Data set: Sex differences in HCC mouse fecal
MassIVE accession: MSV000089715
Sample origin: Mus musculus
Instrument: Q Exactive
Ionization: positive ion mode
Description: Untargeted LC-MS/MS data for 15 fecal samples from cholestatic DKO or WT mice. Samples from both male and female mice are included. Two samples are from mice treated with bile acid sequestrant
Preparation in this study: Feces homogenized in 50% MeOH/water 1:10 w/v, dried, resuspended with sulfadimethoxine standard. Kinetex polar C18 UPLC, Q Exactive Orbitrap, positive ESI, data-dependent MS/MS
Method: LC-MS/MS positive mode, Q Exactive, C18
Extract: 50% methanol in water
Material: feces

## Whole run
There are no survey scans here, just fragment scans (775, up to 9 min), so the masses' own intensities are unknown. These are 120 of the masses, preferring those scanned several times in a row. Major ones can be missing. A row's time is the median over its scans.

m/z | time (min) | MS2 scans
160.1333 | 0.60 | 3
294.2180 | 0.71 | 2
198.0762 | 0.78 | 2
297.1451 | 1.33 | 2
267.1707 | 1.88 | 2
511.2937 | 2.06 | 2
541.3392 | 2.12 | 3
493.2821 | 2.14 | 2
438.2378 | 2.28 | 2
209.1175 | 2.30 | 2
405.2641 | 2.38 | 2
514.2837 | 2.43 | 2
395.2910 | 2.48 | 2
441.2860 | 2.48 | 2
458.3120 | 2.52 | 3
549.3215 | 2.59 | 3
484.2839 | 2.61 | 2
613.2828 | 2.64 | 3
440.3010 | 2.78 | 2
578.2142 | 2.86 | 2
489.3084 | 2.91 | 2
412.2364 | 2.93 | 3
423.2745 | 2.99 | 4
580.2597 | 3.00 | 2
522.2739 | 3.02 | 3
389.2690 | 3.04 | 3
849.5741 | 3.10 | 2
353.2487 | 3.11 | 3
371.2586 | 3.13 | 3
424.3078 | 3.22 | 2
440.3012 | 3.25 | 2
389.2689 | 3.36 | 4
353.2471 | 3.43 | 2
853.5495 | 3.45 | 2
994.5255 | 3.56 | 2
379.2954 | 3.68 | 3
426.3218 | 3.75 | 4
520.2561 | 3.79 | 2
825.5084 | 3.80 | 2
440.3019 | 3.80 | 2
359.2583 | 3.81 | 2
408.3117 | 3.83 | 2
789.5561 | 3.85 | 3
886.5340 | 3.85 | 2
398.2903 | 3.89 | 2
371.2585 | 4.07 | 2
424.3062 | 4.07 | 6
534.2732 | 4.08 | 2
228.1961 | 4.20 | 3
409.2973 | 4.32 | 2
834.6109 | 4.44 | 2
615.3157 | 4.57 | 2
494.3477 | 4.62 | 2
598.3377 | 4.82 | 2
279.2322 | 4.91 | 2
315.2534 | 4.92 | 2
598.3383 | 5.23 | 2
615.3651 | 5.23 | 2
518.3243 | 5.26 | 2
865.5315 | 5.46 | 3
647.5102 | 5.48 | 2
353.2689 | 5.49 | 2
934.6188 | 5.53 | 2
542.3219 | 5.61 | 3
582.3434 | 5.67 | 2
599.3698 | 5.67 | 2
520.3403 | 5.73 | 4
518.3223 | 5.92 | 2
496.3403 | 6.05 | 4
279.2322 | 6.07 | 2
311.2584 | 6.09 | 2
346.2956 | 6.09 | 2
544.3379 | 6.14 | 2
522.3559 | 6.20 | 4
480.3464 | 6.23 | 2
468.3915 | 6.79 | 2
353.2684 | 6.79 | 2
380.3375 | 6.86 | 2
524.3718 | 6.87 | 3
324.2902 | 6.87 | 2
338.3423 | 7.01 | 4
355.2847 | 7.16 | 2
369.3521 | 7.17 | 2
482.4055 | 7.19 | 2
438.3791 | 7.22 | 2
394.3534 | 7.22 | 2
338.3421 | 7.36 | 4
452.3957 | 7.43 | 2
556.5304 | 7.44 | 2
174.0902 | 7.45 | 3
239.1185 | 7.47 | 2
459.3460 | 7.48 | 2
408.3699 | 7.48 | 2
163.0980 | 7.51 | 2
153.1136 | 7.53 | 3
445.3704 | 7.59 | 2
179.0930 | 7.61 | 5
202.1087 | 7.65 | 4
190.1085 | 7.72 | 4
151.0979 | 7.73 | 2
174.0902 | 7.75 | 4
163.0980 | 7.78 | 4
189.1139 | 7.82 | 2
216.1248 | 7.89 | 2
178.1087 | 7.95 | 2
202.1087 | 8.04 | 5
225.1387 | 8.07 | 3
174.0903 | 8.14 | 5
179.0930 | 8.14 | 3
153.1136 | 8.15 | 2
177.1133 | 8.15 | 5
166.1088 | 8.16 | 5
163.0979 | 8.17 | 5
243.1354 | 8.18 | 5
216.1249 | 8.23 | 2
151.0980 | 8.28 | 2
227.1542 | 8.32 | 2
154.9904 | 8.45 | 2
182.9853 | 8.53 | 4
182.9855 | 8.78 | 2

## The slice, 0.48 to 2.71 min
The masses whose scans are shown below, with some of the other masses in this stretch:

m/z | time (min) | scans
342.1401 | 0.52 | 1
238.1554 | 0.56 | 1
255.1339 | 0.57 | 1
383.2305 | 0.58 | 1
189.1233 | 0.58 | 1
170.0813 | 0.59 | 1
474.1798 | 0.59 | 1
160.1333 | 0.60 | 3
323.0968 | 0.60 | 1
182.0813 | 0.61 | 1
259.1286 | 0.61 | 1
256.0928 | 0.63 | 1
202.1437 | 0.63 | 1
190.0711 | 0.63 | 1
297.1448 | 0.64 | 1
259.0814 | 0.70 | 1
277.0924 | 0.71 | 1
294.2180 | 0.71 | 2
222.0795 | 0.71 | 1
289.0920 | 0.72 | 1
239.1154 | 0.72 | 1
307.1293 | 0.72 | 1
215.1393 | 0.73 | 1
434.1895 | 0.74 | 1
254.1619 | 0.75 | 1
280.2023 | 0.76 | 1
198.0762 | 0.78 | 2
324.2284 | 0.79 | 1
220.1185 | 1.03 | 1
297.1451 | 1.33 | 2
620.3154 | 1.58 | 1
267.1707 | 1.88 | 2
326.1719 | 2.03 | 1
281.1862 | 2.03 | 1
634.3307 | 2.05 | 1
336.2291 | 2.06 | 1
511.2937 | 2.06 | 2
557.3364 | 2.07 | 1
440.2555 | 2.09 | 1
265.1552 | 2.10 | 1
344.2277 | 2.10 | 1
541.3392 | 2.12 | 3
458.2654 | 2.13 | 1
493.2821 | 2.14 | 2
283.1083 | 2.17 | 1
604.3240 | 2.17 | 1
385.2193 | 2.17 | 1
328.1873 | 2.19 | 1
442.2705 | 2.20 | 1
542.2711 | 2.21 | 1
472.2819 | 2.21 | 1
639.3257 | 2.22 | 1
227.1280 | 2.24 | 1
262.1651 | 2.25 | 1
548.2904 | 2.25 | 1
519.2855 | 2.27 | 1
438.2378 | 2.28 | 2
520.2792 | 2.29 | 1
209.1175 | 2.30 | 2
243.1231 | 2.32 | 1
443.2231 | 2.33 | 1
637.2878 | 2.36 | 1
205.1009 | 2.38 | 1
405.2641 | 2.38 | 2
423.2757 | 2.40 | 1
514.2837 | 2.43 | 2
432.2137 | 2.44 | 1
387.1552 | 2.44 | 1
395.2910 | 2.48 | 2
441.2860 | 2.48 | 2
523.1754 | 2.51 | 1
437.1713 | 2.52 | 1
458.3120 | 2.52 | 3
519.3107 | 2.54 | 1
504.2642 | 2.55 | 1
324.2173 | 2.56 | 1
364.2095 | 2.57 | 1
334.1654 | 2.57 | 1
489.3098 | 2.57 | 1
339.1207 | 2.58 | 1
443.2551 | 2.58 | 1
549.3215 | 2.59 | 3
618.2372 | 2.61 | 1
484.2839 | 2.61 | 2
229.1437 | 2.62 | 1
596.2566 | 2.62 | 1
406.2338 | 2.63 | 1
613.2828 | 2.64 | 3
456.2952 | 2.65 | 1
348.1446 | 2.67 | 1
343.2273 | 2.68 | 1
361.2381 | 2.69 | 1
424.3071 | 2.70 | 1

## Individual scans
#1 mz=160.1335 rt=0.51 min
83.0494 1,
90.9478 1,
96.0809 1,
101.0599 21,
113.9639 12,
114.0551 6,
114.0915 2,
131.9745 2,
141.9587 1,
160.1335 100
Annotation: The ion is C8H18NO2+. (p = 0.99).
Assigned peaks:
160.1335 C8H18NO2+ precursor
114.0915 C6H12NO+
101.0599 C5H9O2+
96.0809 C6H10N+
83.0494 C5H7O+

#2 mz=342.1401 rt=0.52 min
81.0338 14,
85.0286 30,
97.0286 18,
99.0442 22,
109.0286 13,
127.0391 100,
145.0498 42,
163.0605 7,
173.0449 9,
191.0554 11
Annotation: C12H24NO10+; most likely C12H20O10 as [M+NH4]+. No structure assigned. (p = 0.95).
Assigned peaks:
191.0554 C7H11O6+
173.0449 C7H9O5+
163.0605 C6H11O5+
145.0498 C6H9O4+
127.0391 C6H7O3+
109.0286 C6H5O2+
99.0442 C5H7O2+
97.0286 C5H5O2+
85.0286 C4H5O2+
81.0338 C5H5O+

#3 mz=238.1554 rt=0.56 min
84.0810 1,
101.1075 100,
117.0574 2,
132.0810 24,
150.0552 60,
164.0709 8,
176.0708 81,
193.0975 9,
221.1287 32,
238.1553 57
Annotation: C12H20N3O2+; most likely C12H19N3O2 as [M+H]+. No structure assigned. (p = 0.96). Class: Benzene and substituted derivatives.
Assigned peaks:
238.1553 C12H20N3O2+ precursor
221.1287 C12H17N2O2+
193.0975 C10H13N2O2+
164.0709 C9H10NO2+
150.0552 C8H8NO2+
132.0810 C9H10N+
101.1075 C5H13N2+

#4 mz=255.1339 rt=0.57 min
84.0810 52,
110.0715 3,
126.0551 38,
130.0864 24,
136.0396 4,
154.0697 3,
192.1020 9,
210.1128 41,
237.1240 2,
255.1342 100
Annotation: C12H19N2O4+; most likely C12H18N2O4 as [M+H]+. No structure assigned. (p = 0.95). Class: Carboxylic acids and derivatives.
Assigned peaks:
255.1342 C12H19N2O4+ precursor
210.1128 C11H16NO3+
192.1020 C11H14NO2+
136.0396 C7H6NO2+
130.0864 C6H12NO2+
126.0551 C6H8NO2+
84.0810 C5H10N+

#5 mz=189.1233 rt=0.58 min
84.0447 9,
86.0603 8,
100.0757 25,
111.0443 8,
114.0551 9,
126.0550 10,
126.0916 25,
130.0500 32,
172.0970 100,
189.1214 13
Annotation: C8H17N2O3+; most likely C8H16N2O3 as [M+H]+. No structure assigned. (p = 0.92). Class: Carboxylic acids and derivatives.
Assigned peaks:
189.1214 C8H17N2O3+ precursor
172.0970 C8H14NO3+
130.0500 C5H8NO3+
126.0916 C7H12NO+
126.0550 C6H8NO2+
114.0551 C5H8NO2+
111.0443 C6H7O2+
100.0757 C5H10NO+
86.0603 C4H8NO+
84.0447 C4H6NO+

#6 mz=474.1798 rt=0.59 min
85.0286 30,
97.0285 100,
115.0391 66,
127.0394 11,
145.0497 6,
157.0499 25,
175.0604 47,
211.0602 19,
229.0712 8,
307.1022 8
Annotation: C17H32NO14+; most likely C17H28O14 as [M+NH4]+. No structure assigned. (p = 0.95). Class: Organooxygen compounds.
Assigned peaks:
307.1022 C12H19O9+
229.0712 C10H13O6+
211.0602 C10H11O5+
175.0604 C7H11O5+
157.0499 C7H9O4+
145.0497 C6H9O4+
127.0394 C6H7O3+
115.0391 C5H7O3+
97.0285 C5H5O2+
85.0286 C4H5O2+

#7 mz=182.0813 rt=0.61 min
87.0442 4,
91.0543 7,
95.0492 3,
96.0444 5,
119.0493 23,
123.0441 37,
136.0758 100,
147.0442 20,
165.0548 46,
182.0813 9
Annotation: Level 2: Tyrosine | C9H11NO3 | [M+H]+ | NC(Cc1ccc(O)cc1)C(=O)O. (Organic acids and derivatives / Carboxylic acids and derivatives).
Assigned peaks:
182.0813 C9H12NO3+ precursor
165.0548 C9H9O3+
147.0442 C9H7O2+
136.0758 C8H10NO+
123.0441 C7H7O2+
119.0493 C8H7O+
95.0492 C6H7O+
91.0543 C7H7+

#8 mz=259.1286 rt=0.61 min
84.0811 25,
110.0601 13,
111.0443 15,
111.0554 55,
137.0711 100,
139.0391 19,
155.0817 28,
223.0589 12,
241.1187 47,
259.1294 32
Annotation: C11H19N2O5+; most likely C11H18N2O5 as [M+H]+. No structure assigned. (p = 0.77).
Assigned peaks:
259.1294 C11H19N2O5+ precursor
241.1187 C11H17N2O4+
155.0817 C7H11N2O2+
139.0391 C7H7O3+
137.0711 C7H9N2O+
111.0554 C5H7N2O+
111.0443 C6H7O2+
110.0601 C6H8NO+
84.0811 C5H10N+

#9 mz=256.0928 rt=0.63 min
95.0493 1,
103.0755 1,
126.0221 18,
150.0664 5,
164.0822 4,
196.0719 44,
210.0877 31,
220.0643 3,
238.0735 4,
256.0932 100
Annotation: C10H14N3O5+; most likely C10H13N3O5 as [M+H]+. No structure assigned. (p = 0.96).
Assigned peaks:
256.0932 C10H14N3O5+ precursor
210.0877 C9H12N3O3+
196.0719 C8H10N3O3+
164.0822 C8H10N3O+
150.0664 C7H8N3O+

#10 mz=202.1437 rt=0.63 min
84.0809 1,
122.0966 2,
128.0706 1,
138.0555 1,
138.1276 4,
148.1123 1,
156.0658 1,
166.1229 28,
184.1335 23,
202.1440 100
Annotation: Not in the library, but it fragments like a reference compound (CC(O)CNCCCCCC(=O)O) offset by +12.0000 = +C. 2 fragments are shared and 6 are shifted. Likely C10H19NO3, observed as [M+H]+. Treat the relationship as a lead only.
Assigned peaks:
202.1440 C10H20NO3+ precursor
184.1335 C10H18NO2+
166.1229 C10H16NO+
148.1123 C10H14N+
138.1276 C9H16N+
84.0809 C5H10N+

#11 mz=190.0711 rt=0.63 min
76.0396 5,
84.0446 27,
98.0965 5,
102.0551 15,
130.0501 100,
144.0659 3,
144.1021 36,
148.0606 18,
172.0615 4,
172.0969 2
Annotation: Level 2: N-acetyl-dl-glutamic acid | C7H11NO5 | [M+H]+ | CC(=O)NC(CCC(=O)O)C(=O)O.
Assigned peaks:
172.0615 C7H10NO4+
148.0606 C5H10NO4+
144.0659 C6H10NO3+
130.0501 C5H8NO3+
102.0551 C4H8NO2+
84.0446 C4H6NO+

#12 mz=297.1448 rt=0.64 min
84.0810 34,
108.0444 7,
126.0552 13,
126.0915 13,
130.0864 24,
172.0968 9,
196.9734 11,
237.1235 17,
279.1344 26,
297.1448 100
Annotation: The ion is C14H21N2O5+. (p = 1.00). Class: Carboxylic acids and derivatives.
Assigned peaks:
297.1448 C14H21N2O5+ precursor
279.1344 C14H19N2O4+
237.1235 C12H17N2O3+
172.0968 C8H14NO3+
130.0864 C6H12NO2+
126.0915 C7H12NO+
126.0552 C6H8NO2+
108.0444 C6H6NO+
84.0810 C5H10N+
Structure candidates, most likely first:
0.10 CC(=O)NC(CCCC[n+]1ccc(CO)c(O)c1)C(=O)O as [M]+
0.08 CC(=O)NC(CCCC[n+]1cc(O)cc(CO)c1)C(=O)O as [M]+
0.07 CC(=O)NC(CCCC[n+]1cc([O-])ccc1CO)C(=O)O as [M]+
0.75 not listed

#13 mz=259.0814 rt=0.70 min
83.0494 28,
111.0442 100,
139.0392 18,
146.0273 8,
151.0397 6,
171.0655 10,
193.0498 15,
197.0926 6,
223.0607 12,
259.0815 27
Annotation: The ion is C11H15O7+. (p = 0.97).
Assigned peaks:
259.0815 C11H15O7+ precursor
223.0607 C11H11O5+
193.0498 C10H9O4+
171.0655 C8H11O4+
151.0397 C8H7O3+
139.0392 C7H7O3+
111.0442 C6H7O2+
83.0494 C5H7O+

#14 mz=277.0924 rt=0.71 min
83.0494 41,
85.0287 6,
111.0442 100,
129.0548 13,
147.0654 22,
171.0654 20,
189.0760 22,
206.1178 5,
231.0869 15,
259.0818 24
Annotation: The ion is C11H17O8+. (p = 0.99).
Assigned peaks:
259.0818 C11H15O7+
231.0869 C10H15O6+
189.0760 C8H13O5+
171.0654 C8H11O4+
147.0654 C6H11O4+
129.0548 C6H9O3+
111.0442 C6H7O2+
85.0287 C4H5O2+
83.0494 C5H7O+

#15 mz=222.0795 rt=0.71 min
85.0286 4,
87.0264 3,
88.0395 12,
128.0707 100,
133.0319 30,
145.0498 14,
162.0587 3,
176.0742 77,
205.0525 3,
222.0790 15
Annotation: C8H16NO4S+; most likely C8H15NO4S as [M+H]+. No structure assigned. (p = 0.99). Class: Carboxylic acids and derivatives.
Assigned peaks:
222.0790 C8H16NO4S+ precursor
176.0742 C7H14NO2S+
145.0498 C6H9O4+
133.0319 C5H9O2S+
128.0707 C6H10NO2+
88.0395 C3H6NO2+
85.0286 C4H5O2+

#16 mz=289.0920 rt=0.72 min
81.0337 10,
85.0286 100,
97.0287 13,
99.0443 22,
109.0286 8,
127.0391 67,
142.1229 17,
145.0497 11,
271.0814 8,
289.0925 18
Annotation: The ion is C12H17O8+. (p = 0.99).
Assigned peaks:
289.0925 C12H17O8+ precursor
271.0814 C12H15O7+
145.0497 C6H9O4+
127.0391 C6H7O3+
109.0286 C6H5O2+
99.0443 C5H7O2+
97.0287 C5H5O2+
85.0286 C4H5O2+
81.0337 C5H5O+

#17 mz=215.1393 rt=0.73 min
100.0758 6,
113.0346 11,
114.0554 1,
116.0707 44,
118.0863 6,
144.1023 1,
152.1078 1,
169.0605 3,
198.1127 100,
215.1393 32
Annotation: C10H19N2O3+; most likely C10H18N2O3 as [M+H]+. No structure assigned. (p = 1.00).
Assigned peaks:
215.1393 C10H19N2O3+ precursor
198.1127 C10H16NO3+
118.0863 C5H12NO2+
116.0707 C5H10NO2+
113.0346 C4H5N2O2+
100.0758 C5H10NO+

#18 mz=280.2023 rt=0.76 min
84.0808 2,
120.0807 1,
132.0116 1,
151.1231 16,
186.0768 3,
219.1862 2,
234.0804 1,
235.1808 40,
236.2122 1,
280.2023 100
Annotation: The ion is C15H26N3O2+. (p = 0.99). Class: Carboxylic acids and derivatives.
Assigned peaks:
280.2023 C15H26N3O2+ precursor
235.1808 C14H23N2O+
219.1862 C14H23N2+
151.1231 C9H15N2+
84.0808 C5H10N+

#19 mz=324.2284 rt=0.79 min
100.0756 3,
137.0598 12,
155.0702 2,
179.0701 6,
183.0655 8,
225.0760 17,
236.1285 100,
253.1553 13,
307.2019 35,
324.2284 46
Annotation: C17H30N3O3+; most likely C17H29N3O3 as [M+H]+. No structure assigned. (p = 0.90).
Assigned peaks:
324.2284 C17H30N3O3+ precursor
307.2019 C17H27N2O3+
253.1553 C13H21N2O3+
236.1285 C13H18NO3+
179.0701 C10H11O3+
137.0598 C8H9O2+
Structure candidates for C17H29N3O3 [M+H]+, most likely first:
0.07 COc1cc(CCC(=O)NCCCNCCCCN)ccc1O (in silico)
0.04 COc1ccc(CCC(=O)NCCCNCCCCN)cc1O (in silico)
0.03 COc1cc(CCC(=O)NCCCCNCCCN)ccc1O (in silico)
0.86 not listed

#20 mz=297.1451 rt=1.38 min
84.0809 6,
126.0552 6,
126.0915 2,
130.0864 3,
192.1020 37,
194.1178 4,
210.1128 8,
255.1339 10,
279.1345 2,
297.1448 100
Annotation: C14H21N2O5+; most likely C14H20N2O5 as [M+H]+. No structure assigned. (p = 0.96). Class: Carboxylic acids and derivatives.
Assigned peaks:
297.1448 C14H21N2O5+ precursor
279.1345 C14H19N2O4+
255.1339 C12H19N2O4+
210.1128 C11H16NO3+
194.1178 C11H16NO2+
192.1020 C11H14NO2+
130.0864 C6H12NO2+
126.0915 C7H12NO+
126.0552 C6H8NO2+
84.0809 C5H10N+
Structure candidates for C14H20N2O5 [M+H]+, most likely first:
0.07 CC(=O)NC(CCCCn1cc(O)c(=O)cc1C)C(=O)O (in silico)
0.05 CC(=O)NC(CCCCn1ccc(=O)c(O)c1C)C(=O)O (in silico)
0.04 CC(=O)NC(CCCCNCC(=O)c1ccco1)C(=O)O (in silico)
0.84 not listed

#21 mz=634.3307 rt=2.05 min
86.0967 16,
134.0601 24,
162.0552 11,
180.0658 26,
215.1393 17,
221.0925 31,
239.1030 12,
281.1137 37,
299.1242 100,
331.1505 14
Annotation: Best ion formula, uncertain: C27H48N5O12+. (p = 0.50).
Assigned peaks:
331.1505 C14H23N2O7+
299.1242 C13H19N2O6+
281.1137 C13H17N2O5+
239.1030 C11H15N2O4+
221.0925 C11H13N2O3+
215.1393 C10H19N2O3+
180.0658 C9H10NO3+
162.0552 C9H8NO2+
134.0601 C8H8NO+
86.0967 C5H12N+

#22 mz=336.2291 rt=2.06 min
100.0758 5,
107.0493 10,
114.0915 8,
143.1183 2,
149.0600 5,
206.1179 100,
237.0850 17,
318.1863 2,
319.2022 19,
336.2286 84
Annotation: Best formula C18H29N3O3 as [M+H]+; not identified further.
Assigned peaks:
336.2286 C18H30N3O3+ precursor
319.2022 C18H27N2O3+
206.1179 C12H16NO2+
149.0600 C9H9O2+
114.0915 C6H12NO+
107.0493 C7H7O+
100.0758 C5H10NO+

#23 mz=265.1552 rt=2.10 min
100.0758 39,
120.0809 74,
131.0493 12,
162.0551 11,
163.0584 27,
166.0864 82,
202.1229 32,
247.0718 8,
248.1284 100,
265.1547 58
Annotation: Tentatively 2-(5-aminopentanoylamino)-3-phenylpropanoic acid, NCCCCC(=O)NC(Cc1ccccc1)C(=O)O (C14H20N2O3, [M+H]+). (p = 0.58). Class: Carboxylic acids and derivatives.
Assigned peaks:
265.1547 C14H21N2O3+ precursor
248.1284 C14H18NO3+
202.1229 C13H16NO+
166.0864 C9H12NO2+
162.0551 C9H8NO2+
131.0493 C9H7O+
120.0809 C8H10N+
100.0758 C5H10NO+
Structure candidates for C14H20N2O3 [M+H]+, most likely first:
0.58 2-(5-aminopentanoylamino)-3-phenylpropanoic acid, NCCCCC(=O)NC(Cc1ccccc1)C(=O)O
0.42 not listed

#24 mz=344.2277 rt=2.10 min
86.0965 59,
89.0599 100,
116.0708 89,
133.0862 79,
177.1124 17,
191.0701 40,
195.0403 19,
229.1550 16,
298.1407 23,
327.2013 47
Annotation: Best ion formula, uncertain: C14H34NO8+. (p = 0.89).
Assigned peaks:
327.2013 C14H31O8+
177.1124 C8H17O4+
133.0862 C6H13O3+
89.0599 C4H9O2+

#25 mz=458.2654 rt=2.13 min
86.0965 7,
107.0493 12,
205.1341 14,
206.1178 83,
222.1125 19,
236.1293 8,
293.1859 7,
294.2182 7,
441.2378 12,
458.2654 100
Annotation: The ion is C25H36N3O5+. (p = 0.95). Class: Phenols.
Assigned peaks:
458.2654 C25H36N3O5+ precursor
441.2378 C25H33N2O5+
294.2182 C16H28N3O2+
293.1859 C16H25N2O3+
236.1293 C13H18NO3+
222.1125 C12H16NO3+
206.1178 C12H16NO2+
205.1341 C12H17N2O+
107.0493 C7H7O+
86.0965 C5H12N+

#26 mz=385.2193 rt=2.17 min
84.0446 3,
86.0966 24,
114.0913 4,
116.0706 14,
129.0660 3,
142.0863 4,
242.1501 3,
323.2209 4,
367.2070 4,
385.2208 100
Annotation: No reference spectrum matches. Formula candidates: C16H29N6O5+, score 0.69. If right, neutral C16H28N6O5, [M+H]+. Under C16H29N6O5+: fragments: 242.1501 C11H20N3O3+, 142.0863 C7H12NO2+, 129.0660 C5H9N2O2+, 116.0706 C5H10NO2+, 114.0913 C6H12NO+, 86.0966 C5H12N+, 84.0446 C4H6NO+.

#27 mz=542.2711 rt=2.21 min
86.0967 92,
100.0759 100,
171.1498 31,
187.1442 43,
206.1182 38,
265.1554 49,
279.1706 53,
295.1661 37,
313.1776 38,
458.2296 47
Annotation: C25H40N3O10+; most likely C25H39N3O10 as [M+H]+. No structure assigned. (p = 0.87).
Assigned peaks:
458.2296 C24H32N3O6+
295.1661 C15H23N2O4+
279.1706 C15H23N2O3+
265.1554 C14H21N2O3+
206.1182 C12H16NO2+
187.1442 C9H19N2O2+
171.1498 C9H19N2O+
100.0759 C5H10NO+
86.0967 C5H12N+
Structure candidates for C25H39N3O10 [M+H]+, most likely first:
0.16 CC(C)CC(NC(=O)C(NCC(=O)C(O)C(O)C(O)CO)C(C)O)C(=O)NC(Cc1ccccc1)C(=O)O (in silico)
0.03 CCC(C)C(NC(=O)C(NCC(=O)C(O)C(O)C(O)CO)C(C)O)C(=O)NC(Cc1ccccc1)C(=O)O (in silico)
0.81 not listed

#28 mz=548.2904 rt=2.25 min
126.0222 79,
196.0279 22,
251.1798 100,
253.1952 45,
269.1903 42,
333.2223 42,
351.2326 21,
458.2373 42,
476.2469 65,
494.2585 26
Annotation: Best ion formula, uncertain: C26H46NO9S+. (p = 0.52). Class: Steroids and steroid derivatives.
Assigned peaks:
494.2585 C26H40NO6S+
476.2469 C26H38NO5S+
351.2326 C24H31O2+
333.2223 C24H29O+
269.1903 C19H25O+
253.1952 C19H25+
251.1798 C19H23+
196.0279 C5H10NO5S+
126.0222 C2H8NO3S+

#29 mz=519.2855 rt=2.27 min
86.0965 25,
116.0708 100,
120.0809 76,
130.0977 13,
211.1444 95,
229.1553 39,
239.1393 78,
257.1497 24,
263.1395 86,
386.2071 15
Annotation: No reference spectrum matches. No confident formula. Small ions: 130.0977 C5H12N3O+, 120.0809 C8H10N+, 116.0708 C5H10NO2+, 86.0965 C5H12N+. Often a marker: 120.0809 (phenylalanine immonium), 86.0965 (leucine or isoleucine immonium); isomers are possible.

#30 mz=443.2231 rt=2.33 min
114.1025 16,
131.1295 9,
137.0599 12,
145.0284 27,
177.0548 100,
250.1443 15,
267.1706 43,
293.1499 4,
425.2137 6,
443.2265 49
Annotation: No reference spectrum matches. No confident formula. Small ions: 131.1295 C5H15N4+, 114.1025 C5H12N3+.

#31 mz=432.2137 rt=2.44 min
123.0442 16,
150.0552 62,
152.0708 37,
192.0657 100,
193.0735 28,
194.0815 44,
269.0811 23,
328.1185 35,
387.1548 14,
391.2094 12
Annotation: Best ion formula, uncertain: C22H30N3O6+. (p = 0.65).
Assigned peaks:
391.2094 C20H29N3O5+•
387.1548 C20H23N2O6+
328.1185 C18H18NO5+
269.0811 C16H13O4+
194.0815 C10H12NO3+
193.0735 C10H11NO3+•
192.0657 C10H10NO3+
152.0708 C8H10NO2+
150.0552 C8H8NO2+
123.0442 C7H7O2+

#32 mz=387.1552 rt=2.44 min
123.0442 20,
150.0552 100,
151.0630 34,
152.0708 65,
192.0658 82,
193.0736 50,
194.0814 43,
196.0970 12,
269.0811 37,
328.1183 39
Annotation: [M+H]+ of C20H22N2O6; a weak lead is N-Acetyldopamine dimer-3, CC(=O)NCCc1ccc2c(c1)OC(NC(C)=O)C(c1ccc(O)c(O)c1)O2 or something close to it. (p = 0.52). Class: Benzodioxanes.
Assigned peaks:
328.1183 C18H18NO5+
269.0811 C16H13O4+
196.0970 C10H14NO3+
194.0814 C10H12NO3+
193.0736 C10H11NO3+•
192.0658 C10H10NO3+
152.0708 C8H10NO2+
151.0630 C8H9NO2+•
150.0552 C8H8NO2+
123.0442 C7H7O2+
Structure candidates for C20H22N2O6 [M+H]+, most likely first:
0.38 N-Acetyldopamine dimer-3, CC(=O)NCCc1ccc2c(c1)OC(NC(C)=O)C(c1ccc(O)c(O)c1)O2
0.35 N-Acetyldopamine dimer-1, CC(=O)NCCc1ccc2c(c1)OC(c1ccc(O)c(O)c1)C(NC(C)=O)O2
0.27 not listed

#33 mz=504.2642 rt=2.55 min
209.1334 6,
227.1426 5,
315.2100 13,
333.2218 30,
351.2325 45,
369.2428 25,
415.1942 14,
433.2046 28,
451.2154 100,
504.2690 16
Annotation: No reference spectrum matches. No confident formula.

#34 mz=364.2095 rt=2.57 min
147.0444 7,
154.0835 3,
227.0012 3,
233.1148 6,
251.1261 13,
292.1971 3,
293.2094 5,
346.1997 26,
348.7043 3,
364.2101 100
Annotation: C18H31NNaO5+; most likely C18H31NO5 as [M+Na]+. No structure assigned. (p = 0.76).
Assigned peaks:
364.2101 C18H31NNaO5+ precursor
346.1997 C18H29NNaO4+
293.2094 C16H30NaO3+
251.1261 C12H20NaO4+
233.1148 C12H18NaO3+
154.0835 C6H13NNaO2+
147.0444 C9H7O2+

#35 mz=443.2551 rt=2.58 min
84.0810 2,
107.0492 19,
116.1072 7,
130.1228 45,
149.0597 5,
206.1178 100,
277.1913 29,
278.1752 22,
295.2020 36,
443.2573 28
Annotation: C25H35N2O5+; most likely C25H34N2O5 as [M+H]+. No structure assigned. (p = 0.81).
Assigned peaks:
443.2573 C25H35N2O5+ precursor
295.2020 C16H27N2O3+
278.1752 C16H24NO3+
277.1913 C16H25N2O2+
206.1178 C12H16NO2+
149.0597 C9H9O2+
130.1228 C7H16NO+
116.1072 C6H14NO+
107.0492 C7H7O+
Structure candidates for C25H34N2O5 [M+H]+, most likely first:
0.18 O=C(CCc1ccc(O)cc1)NCCCN(CCCCO)C(=O)CCc1ccc(O)cc1 (in silico)
0.82 not listed

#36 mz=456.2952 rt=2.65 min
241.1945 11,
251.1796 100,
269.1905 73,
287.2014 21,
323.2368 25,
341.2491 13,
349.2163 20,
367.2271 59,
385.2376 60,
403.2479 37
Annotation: C24H42NO7+; most likely C24H38O7 as [M+NH4]+. No structure assigned. (p = 0.98).
Assigned peaks:
403.2479 C24H35O5+
385.2376 C24H33O4+
367.2271 C24H31O3+
341.2491 C23H33O2+
323.2368 C23H31O+
241.1945 C18H25+

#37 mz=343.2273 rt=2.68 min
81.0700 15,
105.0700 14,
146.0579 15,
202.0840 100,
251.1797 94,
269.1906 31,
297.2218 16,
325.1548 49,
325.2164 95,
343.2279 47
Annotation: C22H31O3+; most likely C22H34O5 as [M+H-2H2O]+. No structure assigned. (p = 0.82).
Assigned peaks:
343.2279 C22H31O3+ precursor
325.2164 C22H29O2+
297.2218 C21H29O+
269.1906 C19H25O+
251.1797 C19H23+
105.0700 C8H9+
81.0700 C6H9+

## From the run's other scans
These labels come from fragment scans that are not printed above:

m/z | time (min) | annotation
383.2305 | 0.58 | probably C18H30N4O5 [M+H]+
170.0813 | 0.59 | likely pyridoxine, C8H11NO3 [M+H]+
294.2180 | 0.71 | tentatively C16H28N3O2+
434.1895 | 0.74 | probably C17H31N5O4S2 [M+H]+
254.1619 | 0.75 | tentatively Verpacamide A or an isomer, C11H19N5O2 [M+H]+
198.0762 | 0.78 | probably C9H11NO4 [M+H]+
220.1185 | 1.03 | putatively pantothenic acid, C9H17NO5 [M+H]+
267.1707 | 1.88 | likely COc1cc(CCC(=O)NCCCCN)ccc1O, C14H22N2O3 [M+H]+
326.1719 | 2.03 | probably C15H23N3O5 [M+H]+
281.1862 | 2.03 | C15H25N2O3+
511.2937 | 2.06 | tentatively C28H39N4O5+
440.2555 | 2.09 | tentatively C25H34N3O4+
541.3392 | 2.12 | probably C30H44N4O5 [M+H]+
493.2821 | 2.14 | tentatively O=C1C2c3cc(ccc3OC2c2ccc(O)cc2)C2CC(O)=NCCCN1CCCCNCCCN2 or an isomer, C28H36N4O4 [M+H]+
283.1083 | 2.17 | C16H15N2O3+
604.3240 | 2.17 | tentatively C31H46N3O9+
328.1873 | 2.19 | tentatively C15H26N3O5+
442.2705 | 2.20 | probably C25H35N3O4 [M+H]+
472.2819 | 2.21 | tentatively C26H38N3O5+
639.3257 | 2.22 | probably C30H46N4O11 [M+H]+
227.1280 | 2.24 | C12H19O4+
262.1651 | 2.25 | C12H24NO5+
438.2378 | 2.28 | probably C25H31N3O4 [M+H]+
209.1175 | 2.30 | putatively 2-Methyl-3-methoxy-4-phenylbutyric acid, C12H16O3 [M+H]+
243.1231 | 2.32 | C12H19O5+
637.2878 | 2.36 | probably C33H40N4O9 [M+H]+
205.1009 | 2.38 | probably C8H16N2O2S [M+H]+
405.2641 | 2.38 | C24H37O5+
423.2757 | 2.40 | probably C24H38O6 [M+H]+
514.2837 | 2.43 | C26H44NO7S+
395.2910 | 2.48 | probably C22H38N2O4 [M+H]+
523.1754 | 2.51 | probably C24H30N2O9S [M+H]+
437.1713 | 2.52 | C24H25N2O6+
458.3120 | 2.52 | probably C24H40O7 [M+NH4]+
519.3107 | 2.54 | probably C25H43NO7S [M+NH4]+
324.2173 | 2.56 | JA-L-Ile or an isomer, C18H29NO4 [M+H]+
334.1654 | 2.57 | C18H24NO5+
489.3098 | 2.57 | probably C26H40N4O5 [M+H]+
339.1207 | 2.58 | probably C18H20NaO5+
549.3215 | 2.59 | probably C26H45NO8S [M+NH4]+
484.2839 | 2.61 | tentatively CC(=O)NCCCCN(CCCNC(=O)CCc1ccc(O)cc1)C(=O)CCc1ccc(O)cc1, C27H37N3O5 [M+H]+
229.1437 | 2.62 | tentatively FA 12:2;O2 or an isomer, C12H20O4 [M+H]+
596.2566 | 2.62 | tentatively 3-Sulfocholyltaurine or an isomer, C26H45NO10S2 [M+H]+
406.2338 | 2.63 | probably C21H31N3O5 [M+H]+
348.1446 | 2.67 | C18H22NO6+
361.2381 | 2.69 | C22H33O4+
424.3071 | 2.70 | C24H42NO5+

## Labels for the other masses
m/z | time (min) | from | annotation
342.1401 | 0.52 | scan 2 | probably C12H20O10 [M+NH4]+
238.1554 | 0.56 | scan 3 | probably C12H19N3O2 [M+H]+
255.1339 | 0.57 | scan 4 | probably C12H18N2O4 [M+H]+
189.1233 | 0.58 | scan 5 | probably C8H16N2O3 [M+H]+
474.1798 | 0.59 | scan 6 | probably C17H28O14 [M+NH4]+
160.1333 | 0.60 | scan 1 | C8H18NO2+
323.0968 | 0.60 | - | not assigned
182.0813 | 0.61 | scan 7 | putatively Tyrosine, C9H11NO3 [M+H]+
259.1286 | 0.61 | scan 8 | probably C11H18N2O5 [M+H]+
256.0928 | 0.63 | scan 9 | probably C10H13N3O5 [M+H]+
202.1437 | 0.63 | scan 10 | probably C10H19NO3 [M+H]+
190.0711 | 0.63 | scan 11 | putatively N-acetyl-dl-glutamic acid, C7H11NO5 [M+H]+
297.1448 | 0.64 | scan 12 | C14H21N2O5+
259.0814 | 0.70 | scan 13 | C11H15O7+
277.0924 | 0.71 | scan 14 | C11H17O8+
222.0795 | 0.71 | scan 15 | probably C8H15NO4S [M+H]+
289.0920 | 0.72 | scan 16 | C12H17O8+
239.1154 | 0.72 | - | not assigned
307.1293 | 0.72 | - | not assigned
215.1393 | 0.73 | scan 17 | probably C10H18N2O3 [M+H]+
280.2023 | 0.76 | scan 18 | C15H26N3O2+
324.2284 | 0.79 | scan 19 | probably C17H29N3O3 [M+H]+
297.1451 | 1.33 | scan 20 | probably C14H20N2O5 [M+H]+
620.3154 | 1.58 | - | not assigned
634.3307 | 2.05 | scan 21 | tentatively C27H48N5O12+
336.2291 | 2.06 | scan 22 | probably C18H29N3O3 [M+H]+
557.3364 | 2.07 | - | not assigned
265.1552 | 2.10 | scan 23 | tentatively 2-(5-aminopentanoylamino)-3-phenylpropanoic acid, C14H20N2O3 [M+H]+
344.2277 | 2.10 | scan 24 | tentatively C14H34NO8+
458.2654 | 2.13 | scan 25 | C25H36N3O5+
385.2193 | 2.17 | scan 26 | not assigned
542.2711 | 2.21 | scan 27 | probably C25H39N3O10 [M+H]+
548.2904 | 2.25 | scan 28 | tentatively C26H46NO9S+
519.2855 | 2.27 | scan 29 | not assigned
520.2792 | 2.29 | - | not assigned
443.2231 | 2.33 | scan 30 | not assigned
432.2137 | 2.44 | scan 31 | tentatively C22H30N3O6+
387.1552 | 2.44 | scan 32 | tentatively N-Acetyldopamine dimer-3 or an isomer, C20H22N2O6 [M+H]+
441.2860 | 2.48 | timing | probably [M+H]+ of the molecule that gives 458.3120 (C24H40O7)
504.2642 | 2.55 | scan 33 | not assigned
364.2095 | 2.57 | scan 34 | probably C18H31NO5 [M+Na]+
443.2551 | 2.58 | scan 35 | probably C25H34N2O5 [M+H]+
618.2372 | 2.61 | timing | probably [M+Na]+ of the molecule that gives 596.2566 (tentatively 3-Sulfocholyltaurine or an isomer)
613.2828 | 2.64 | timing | probably [M+NH4]+ of the molecule that gives 596.2566 (tentatively 3-Sulfocholyltaurine or an isomer)
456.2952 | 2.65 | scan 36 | probably C24H38O7 [M+NH4]+
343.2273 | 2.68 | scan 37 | probably C22H34O5 [M+H-2H2O]+

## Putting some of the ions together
- At 2.52 min, 2 masses probably come from one molecule, C24H40O7: 458.3120 [M+NH4]+ and 441.2860 [M+H]+.
- At 2.62 min, 3 masses probably come from one molecule, tentatively 3-Sulfocholyltaurine or an isomer (C26H45NO10S2): 596.2566 [M+H]+, 618.2372 [M+Na]+ and 613.2828 [M+NH4]+.